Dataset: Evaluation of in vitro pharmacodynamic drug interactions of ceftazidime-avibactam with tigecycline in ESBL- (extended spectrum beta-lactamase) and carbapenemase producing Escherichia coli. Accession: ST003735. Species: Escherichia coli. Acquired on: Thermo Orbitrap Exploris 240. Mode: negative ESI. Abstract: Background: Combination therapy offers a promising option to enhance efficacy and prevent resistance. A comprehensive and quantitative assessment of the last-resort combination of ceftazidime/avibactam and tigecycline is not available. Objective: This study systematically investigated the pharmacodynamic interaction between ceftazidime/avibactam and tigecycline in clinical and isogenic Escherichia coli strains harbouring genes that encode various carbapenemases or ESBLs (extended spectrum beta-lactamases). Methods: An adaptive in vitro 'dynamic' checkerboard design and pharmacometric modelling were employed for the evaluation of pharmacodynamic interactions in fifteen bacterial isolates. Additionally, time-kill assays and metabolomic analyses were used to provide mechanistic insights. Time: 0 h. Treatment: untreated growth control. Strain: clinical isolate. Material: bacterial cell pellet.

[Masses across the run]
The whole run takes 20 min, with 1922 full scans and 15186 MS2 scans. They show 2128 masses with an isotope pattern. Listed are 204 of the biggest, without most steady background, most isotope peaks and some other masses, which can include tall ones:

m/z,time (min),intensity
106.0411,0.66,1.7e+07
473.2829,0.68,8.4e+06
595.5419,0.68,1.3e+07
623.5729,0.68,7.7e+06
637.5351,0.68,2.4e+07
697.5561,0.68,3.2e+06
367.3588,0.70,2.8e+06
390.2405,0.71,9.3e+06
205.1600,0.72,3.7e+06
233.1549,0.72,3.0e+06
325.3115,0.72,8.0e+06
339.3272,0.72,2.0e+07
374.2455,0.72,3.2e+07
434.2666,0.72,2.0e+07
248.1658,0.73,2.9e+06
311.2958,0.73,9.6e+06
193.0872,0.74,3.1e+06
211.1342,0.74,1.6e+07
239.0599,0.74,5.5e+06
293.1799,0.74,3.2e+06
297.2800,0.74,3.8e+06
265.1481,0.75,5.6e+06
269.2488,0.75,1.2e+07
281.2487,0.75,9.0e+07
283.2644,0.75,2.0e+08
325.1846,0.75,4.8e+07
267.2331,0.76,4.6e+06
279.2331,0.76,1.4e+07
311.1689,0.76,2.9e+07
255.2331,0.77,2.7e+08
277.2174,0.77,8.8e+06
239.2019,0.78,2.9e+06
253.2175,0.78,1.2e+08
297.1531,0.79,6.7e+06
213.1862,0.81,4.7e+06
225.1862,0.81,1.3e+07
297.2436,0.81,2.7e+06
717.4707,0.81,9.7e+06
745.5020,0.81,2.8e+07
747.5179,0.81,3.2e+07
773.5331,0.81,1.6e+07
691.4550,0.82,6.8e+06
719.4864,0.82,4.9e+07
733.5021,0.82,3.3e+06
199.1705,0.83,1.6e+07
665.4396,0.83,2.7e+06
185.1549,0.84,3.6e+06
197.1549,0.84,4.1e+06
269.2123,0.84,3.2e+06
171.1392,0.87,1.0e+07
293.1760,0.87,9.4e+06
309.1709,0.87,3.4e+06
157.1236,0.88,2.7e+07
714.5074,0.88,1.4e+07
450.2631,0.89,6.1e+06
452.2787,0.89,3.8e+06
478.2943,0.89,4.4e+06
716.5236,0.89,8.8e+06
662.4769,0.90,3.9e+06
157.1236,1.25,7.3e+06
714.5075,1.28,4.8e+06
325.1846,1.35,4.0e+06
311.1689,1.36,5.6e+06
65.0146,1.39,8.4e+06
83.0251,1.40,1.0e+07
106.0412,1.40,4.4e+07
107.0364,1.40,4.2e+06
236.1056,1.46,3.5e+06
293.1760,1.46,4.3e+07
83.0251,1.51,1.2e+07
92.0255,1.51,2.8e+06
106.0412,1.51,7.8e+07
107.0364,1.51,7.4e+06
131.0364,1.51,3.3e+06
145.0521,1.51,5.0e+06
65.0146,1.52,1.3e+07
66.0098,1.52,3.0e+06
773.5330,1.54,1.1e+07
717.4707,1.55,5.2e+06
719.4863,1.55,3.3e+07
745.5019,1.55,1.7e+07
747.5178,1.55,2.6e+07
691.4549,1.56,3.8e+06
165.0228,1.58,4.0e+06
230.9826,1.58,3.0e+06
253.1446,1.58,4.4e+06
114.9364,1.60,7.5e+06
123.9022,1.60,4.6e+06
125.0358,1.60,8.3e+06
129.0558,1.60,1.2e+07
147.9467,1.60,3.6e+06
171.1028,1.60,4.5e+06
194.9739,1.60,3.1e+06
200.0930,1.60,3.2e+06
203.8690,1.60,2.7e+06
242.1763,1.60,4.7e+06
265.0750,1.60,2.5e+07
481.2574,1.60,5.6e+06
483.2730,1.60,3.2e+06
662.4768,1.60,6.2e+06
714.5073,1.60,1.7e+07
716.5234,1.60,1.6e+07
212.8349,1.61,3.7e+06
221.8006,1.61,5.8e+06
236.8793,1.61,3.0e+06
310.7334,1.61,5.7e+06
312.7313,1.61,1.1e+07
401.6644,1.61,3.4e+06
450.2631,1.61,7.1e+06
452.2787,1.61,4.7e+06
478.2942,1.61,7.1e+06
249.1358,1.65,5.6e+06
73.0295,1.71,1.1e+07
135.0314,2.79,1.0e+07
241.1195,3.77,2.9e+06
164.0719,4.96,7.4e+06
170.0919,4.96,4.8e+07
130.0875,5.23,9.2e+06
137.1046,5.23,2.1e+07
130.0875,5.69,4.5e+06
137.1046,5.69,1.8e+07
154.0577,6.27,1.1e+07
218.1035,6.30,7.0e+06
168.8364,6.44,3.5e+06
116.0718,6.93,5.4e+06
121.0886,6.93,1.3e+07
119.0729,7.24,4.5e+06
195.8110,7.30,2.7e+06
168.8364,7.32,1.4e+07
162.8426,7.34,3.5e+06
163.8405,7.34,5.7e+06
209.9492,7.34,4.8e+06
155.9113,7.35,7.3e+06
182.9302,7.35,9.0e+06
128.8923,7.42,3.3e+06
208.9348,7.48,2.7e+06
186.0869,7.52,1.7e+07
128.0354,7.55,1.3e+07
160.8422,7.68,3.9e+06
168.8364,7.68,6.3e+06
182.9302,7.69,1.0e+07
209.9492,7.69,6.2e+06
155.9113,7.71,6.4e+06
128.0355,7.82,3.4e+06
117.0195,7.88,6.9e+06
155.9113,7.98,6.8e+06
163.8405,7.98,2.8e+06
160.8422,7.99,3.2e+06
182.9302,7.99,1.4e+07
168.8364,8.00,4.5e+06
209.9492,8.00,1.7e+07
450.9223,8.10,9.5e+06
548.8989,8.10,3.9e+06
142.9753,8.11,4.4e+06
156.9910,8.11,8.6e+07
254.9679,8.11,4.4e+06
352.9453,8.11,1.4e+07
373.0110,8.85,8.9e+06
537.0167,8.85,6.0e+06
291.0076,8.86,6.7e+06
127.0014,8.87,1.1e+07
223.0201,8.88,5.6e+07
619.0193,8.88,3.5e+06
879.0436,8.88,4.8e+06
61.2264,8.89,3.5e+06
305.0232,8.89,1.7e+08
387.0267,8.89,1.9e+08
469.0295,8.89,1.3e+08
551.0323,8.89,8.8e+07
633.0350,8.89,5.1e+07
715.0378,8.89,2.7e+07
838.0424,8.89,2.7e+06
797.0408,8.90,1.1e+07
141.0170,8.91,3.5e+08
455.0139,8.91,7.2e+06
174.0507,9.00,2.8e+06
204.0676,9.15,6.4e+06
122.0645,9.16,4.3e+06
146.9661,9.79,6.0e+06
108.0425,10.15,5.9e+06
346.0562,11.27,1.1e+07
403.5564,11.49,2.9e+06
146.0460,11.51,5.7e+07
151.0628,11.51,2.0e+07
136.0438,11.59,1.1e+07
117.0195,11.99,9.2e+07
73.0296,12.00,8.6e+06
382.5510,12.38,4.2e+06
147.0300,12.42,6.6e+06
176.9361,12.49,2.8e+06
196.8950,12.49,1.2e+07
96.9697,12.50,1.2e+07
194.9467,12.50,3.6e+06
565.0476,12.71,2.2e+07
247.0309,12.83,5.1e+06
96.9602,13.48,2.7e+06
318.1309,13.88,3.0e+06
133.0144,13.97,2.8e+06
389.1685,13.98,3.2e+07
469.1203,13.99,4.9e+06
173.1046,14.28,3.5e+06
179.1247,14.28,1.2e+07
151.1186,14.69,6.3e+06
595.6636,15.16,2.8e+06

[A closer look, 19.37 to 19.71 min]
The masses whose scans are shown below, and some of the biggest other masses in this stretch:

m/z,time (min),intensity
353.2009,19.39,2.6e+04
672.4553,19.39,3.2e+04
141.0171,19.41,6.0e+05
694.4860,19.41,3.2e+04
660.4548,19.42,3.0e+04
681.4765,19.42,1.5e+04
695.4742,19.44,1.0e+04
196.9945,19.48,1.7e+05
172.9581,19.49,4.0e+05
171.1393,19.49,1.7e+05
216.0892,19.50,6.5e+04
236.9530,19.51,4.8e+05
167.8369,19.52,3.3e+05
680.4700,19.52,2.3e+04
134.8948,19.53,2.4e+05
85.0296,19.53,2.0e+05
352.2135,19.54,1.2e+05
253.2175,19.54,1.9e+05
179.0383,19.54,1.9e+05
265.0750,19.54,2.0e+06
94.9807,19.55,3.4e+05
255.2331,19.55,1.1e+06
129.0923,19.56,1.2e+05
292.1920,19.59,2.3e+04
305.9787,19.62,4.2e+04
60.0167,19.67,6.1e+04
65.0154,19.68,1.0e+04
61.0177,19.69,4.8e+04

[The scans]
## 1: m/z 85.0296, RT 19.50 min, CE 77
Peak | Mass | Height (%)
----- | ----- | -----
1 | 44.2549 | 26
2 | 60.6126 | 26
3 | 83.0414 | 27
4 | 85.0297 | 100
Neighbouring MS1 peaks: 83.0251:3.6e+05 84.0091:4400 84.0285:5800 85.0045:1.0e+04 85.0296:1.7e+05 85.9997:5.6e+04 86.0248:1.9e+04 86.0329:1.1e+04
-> Tentative composition C4H5O2-. A better scan would help confirm this.

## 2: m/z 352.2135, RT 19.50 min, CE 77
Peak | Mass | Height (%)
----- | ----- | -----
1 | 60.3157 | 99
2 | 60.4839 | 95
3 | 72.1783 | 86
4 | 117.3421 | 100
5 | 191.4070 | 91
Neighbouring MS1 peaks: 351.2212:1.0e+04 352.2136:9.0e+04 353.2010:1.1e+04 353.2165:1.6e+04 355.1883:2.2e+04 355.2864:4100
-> Tentative composition C19H30NO5-. A better scan would help confirm this. Some main peaks are unassigned, so the spectrum may be mixed.

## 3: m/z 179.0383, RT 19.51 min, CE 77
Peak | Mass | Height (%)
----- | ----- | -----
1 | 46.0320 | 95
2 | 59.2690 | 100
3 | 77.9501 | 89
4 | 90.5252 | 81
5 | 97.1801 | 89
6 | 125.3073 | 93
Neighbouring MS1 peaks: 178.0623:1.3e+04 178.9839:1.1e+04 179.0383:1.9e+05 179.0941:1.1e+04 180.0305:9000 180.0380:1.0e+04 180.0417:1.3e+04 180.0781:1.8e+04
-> Tentative composition C6H11O4S-. A better scan would help confirm this. Some main peaks are unassigned, so the spectrum may be mixed.

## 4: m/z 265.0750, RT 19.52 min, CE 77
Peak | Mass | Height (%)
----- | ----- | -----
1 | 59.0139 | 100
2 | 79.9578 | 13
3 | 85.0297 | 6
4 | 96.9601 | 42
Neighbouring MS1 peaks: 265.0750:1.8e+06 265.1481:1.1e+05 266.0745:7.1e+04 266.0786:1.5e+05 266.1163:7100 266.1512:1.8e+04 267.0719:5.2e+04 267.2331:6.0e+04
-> Ion formula C10H17O6S-; adduct and structure open. A better scan would help confirm this.
Peak formulas, by exact mass:
m/z 96.9601 HO4S- (C10H16O2 lost)
m/z 85.0297 C4H5O2- (C6H12O4S lost)
m/z 59.0139 C2H3O2-

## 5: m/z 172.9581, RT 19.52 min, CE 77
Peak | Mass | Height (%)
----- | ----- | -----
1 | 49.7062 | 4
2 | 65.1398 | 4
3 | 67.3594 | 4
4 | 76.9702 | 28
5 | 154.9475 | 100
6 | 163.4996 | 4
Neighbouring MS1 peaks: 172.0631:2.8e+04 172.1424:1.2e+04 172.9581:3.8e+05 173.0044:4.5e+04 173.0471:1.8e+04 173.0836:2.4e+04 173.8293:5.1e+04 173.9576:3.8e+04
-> Tentative composition C2H5O5S2-. A better scan would help confirm this.
Peak formulas, by exact mass:
m/z 154.9475 C2H3O4S2- (H2O lost)
m/z 76.9702 CHO2S- (CH4O3S lost)

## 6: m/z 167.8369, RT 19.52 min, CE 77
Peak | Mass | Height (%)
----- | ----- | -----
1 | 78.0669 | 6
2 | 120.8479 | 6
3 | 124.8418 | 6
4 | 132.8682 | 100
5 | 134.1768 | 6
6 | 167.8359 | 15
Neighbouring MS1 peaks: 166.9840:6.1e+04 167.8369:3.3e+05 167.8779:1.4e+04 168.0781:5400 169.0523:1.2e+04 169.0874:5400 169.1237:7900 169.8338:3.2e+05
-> Reads as inorganic or metal-containing ion.

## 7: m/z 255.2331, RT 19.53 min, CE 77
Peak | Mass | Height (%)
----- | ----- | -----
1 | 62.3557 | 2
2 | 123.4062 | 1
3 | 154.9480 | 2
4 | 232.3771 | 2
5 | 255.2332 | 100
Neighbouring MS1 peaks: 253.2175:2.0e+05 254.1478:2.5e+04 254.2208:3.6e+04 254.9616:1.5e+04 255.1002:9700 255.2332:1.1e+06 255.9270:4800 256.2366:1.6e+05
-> Ion formula C16H31O2-; adduct and structure open. A better scan would help confirm this.

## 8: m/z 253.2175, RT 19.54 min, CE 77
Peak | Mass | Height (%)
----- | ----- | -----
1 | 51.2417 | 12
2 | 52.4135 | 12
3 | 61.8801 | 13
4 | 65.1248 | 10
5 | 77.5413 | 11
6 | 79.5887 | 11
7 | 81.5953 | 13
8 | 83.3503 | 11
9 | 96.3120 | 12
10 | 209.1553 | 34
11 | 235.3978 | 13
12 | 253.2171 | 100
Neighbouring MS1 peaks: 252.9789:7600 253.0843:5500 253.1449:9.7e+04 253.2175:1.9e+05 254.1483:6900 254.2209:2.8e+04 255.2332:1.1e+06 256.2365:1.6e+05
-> Ion formula C16H29O2-; adduct and structure open. A better scan would help confirm this.

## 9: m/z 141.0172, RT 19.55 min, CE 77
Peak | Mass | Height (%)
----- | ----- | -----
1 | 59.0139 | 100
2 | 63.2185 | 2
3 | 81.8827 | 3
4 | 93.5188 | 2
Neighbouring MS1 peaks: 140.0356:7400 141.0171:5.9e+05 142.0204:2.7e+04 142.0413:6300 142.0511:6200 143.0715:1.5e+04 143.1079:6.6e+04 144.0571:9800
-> Tentative composition C4H6NaO4-. Another ion of the same compound would help confirm this.
Peak formulas, by exact mass:
m/z 59.0139 C2H3O2- (C2H3NaO2 lost)

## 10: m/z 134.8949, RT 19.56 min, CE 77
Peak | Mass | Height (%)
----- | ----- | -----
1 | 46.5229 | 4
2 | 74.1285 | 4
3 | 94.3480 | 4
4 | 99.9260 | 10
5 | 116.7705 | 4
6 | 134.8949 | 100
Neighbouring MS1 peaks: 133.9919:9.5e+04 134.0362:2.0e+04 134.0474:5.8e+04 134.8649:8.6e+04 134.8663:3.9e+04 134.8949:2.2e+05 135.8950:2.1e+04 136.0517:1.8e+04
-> Reads as inorganic or metal-containing ion. A better scan would help confirm this.

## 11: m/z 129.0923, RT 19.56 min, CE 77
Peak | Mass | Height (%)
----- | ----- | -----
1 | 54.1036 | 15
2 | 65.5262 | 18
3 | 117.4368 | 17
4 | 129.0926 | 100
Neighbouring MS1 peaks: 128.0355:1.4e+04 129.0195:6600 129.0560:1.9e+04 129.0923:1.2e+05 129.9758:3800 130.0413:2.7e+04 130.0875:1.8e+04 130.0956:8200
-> Ion formula C7H13O2-; adduct and structure open. A better scan would help confirm this.

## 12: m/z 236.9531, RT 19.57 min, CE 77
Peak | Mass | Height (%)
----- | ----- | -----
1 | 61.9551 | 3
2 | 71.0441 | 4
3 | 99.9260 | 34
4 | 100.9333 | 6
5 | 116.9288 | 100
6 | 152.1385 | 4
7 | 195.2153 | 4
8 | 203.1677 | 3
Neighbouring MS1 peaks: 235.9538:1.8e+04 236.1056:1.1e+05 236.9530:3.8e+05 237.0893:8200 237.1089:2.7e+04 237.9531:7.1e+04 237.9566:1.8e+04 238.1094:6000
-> Reads as inorganic or metal-containing ion. A better scan would help confirm this.

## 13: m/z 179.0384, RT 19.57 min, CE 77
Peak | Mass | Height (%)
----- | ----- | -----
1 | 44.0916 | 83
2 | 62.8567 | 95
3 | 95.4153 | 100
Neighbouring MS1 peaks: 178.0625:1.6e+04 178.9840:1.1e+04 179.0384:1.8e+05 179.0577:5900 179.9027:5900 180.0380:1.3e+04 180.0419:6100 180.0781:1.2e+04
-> Ion formula C6H11O4S-; adduct and structure open. A better scan would help confirm this. Some main peaks are unassigned, so the spectrum may be mixed.

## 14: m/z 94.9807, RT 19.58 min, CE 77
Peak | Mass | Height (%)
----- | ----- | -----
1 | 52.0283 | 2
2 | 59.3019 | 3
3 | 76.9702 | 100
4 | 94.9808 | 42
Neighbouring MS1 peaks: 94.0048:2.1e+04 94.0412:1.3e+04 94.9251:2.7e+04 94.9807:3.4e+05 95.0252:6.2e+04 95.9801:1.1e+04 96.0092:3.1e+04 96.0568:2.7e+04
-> Ion formula CH3O3S-; adduct and structure open. A better scan would help confirm this.
Peak formulas, by exact mass:
m/z 94.9808 CH3O3S- precursor
m/z 76.9702 CHO2S- (H2O lost)

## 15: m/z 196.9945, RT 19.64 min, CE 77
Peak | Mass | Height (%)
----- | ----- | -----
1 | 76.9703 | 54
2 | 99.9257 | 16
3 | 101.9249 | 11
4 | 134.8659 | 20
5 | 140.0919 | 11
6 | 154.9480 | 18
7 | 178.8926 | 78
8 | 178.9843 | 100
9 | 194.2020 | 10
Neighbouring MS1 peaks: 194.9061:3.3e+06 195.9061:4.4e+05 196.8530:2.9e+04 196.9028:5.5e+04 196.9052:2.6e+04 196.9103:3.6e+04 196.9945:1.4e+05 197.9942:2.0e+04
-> Reads as inorganic or metal-containing ion. The spectrum may be mixed.

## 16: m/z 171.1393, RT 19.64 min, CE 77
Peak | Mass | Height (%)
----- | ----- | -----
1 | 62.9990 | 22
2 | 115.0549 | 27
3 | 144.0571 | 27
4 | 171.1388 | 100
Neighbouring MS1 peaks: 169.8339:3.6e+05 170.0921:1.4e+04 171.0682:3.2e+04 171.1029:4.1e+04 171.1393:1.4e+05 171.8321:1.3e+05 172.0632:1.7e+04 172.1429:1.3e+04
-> Tentative composition C10H19O2-.

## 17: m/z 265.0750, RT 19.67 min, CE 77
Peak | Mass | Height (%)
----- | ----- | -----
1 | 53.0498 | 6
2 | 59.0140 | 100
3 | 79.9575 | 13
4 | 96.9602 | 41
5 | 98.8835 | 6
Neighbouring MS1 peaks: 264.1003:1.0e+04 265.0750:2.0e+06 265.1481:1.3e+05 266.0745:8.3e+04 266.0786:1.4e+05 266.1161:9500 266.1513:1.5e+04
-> Ion C10H17O6S-, likely [M-H]- of C10H18O6S; structure open. A better scan would help confirm this.
Peak formulas, by exact mass:
m/z 96.9602 HO4S- (C10H16O2 lost)
m/z 59.0140 C2H3O2-

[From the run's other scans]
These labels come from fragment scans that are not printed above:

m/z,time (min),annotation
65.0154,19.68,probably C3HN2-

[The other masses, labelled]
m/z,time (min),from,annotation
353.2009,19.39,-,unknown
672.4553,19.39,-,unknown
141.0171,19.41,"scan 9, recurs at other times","tentatively C4H6NaO4- (perhaps background, or a peak's tail)"
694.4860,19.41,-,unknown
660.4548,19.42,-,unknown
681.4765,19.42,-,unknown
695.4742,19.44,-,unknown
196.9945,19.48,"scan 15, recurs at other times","probably an inorganic or metal-containing ion (perhaps background, or a peak's tail)"
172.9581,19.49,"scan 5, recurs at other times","tentatively C2H5O5S2- (perhaps background, or a peak's tail)"
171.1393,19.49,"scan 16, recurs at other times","tentatively C10H19O2- (perhaps background, or a peak's tail)"
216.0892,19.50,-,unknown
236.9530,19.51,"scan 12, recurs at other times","probably an inorganic or metal-containing ion (perhaps background, or a peak's tail)"
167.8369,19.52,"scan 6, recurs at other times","probably an inorganic or metal-containing ion (perhaps background, or a peak's tail)"
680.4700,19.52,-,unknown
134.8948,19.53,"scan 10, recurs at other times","probably an inorganic or metal-containing ion (perhaps background, or a peak's tail)"
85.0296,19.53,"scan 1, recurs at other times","tentatively C4H5O2- (perhaps background, or a peak's tail)"
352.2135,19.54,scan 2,tentatively C19H30NO5- (the spectrum may be mixed)
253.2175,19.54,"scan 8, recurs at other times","probably C16H29O2- (perhaps background, or a peak's tail)"
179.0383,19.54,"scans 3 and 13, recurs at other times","tentatively C6H11O4S- (the spectrum may be mixed) (perhaps background, or a peak's tail)"
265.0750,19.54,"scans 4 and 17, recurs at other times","probably C10H18O6S [M-H]- (perhaps background, or a peak's tail)"
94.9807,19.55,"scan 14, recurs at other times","probably CH3O3S- (perhaps background, or a peak's tail)"
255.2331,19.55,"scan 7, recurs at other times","probably C16H31O2- (perhaps background, or a peak's tail)"
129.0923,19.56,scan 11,probably C7H13O2-
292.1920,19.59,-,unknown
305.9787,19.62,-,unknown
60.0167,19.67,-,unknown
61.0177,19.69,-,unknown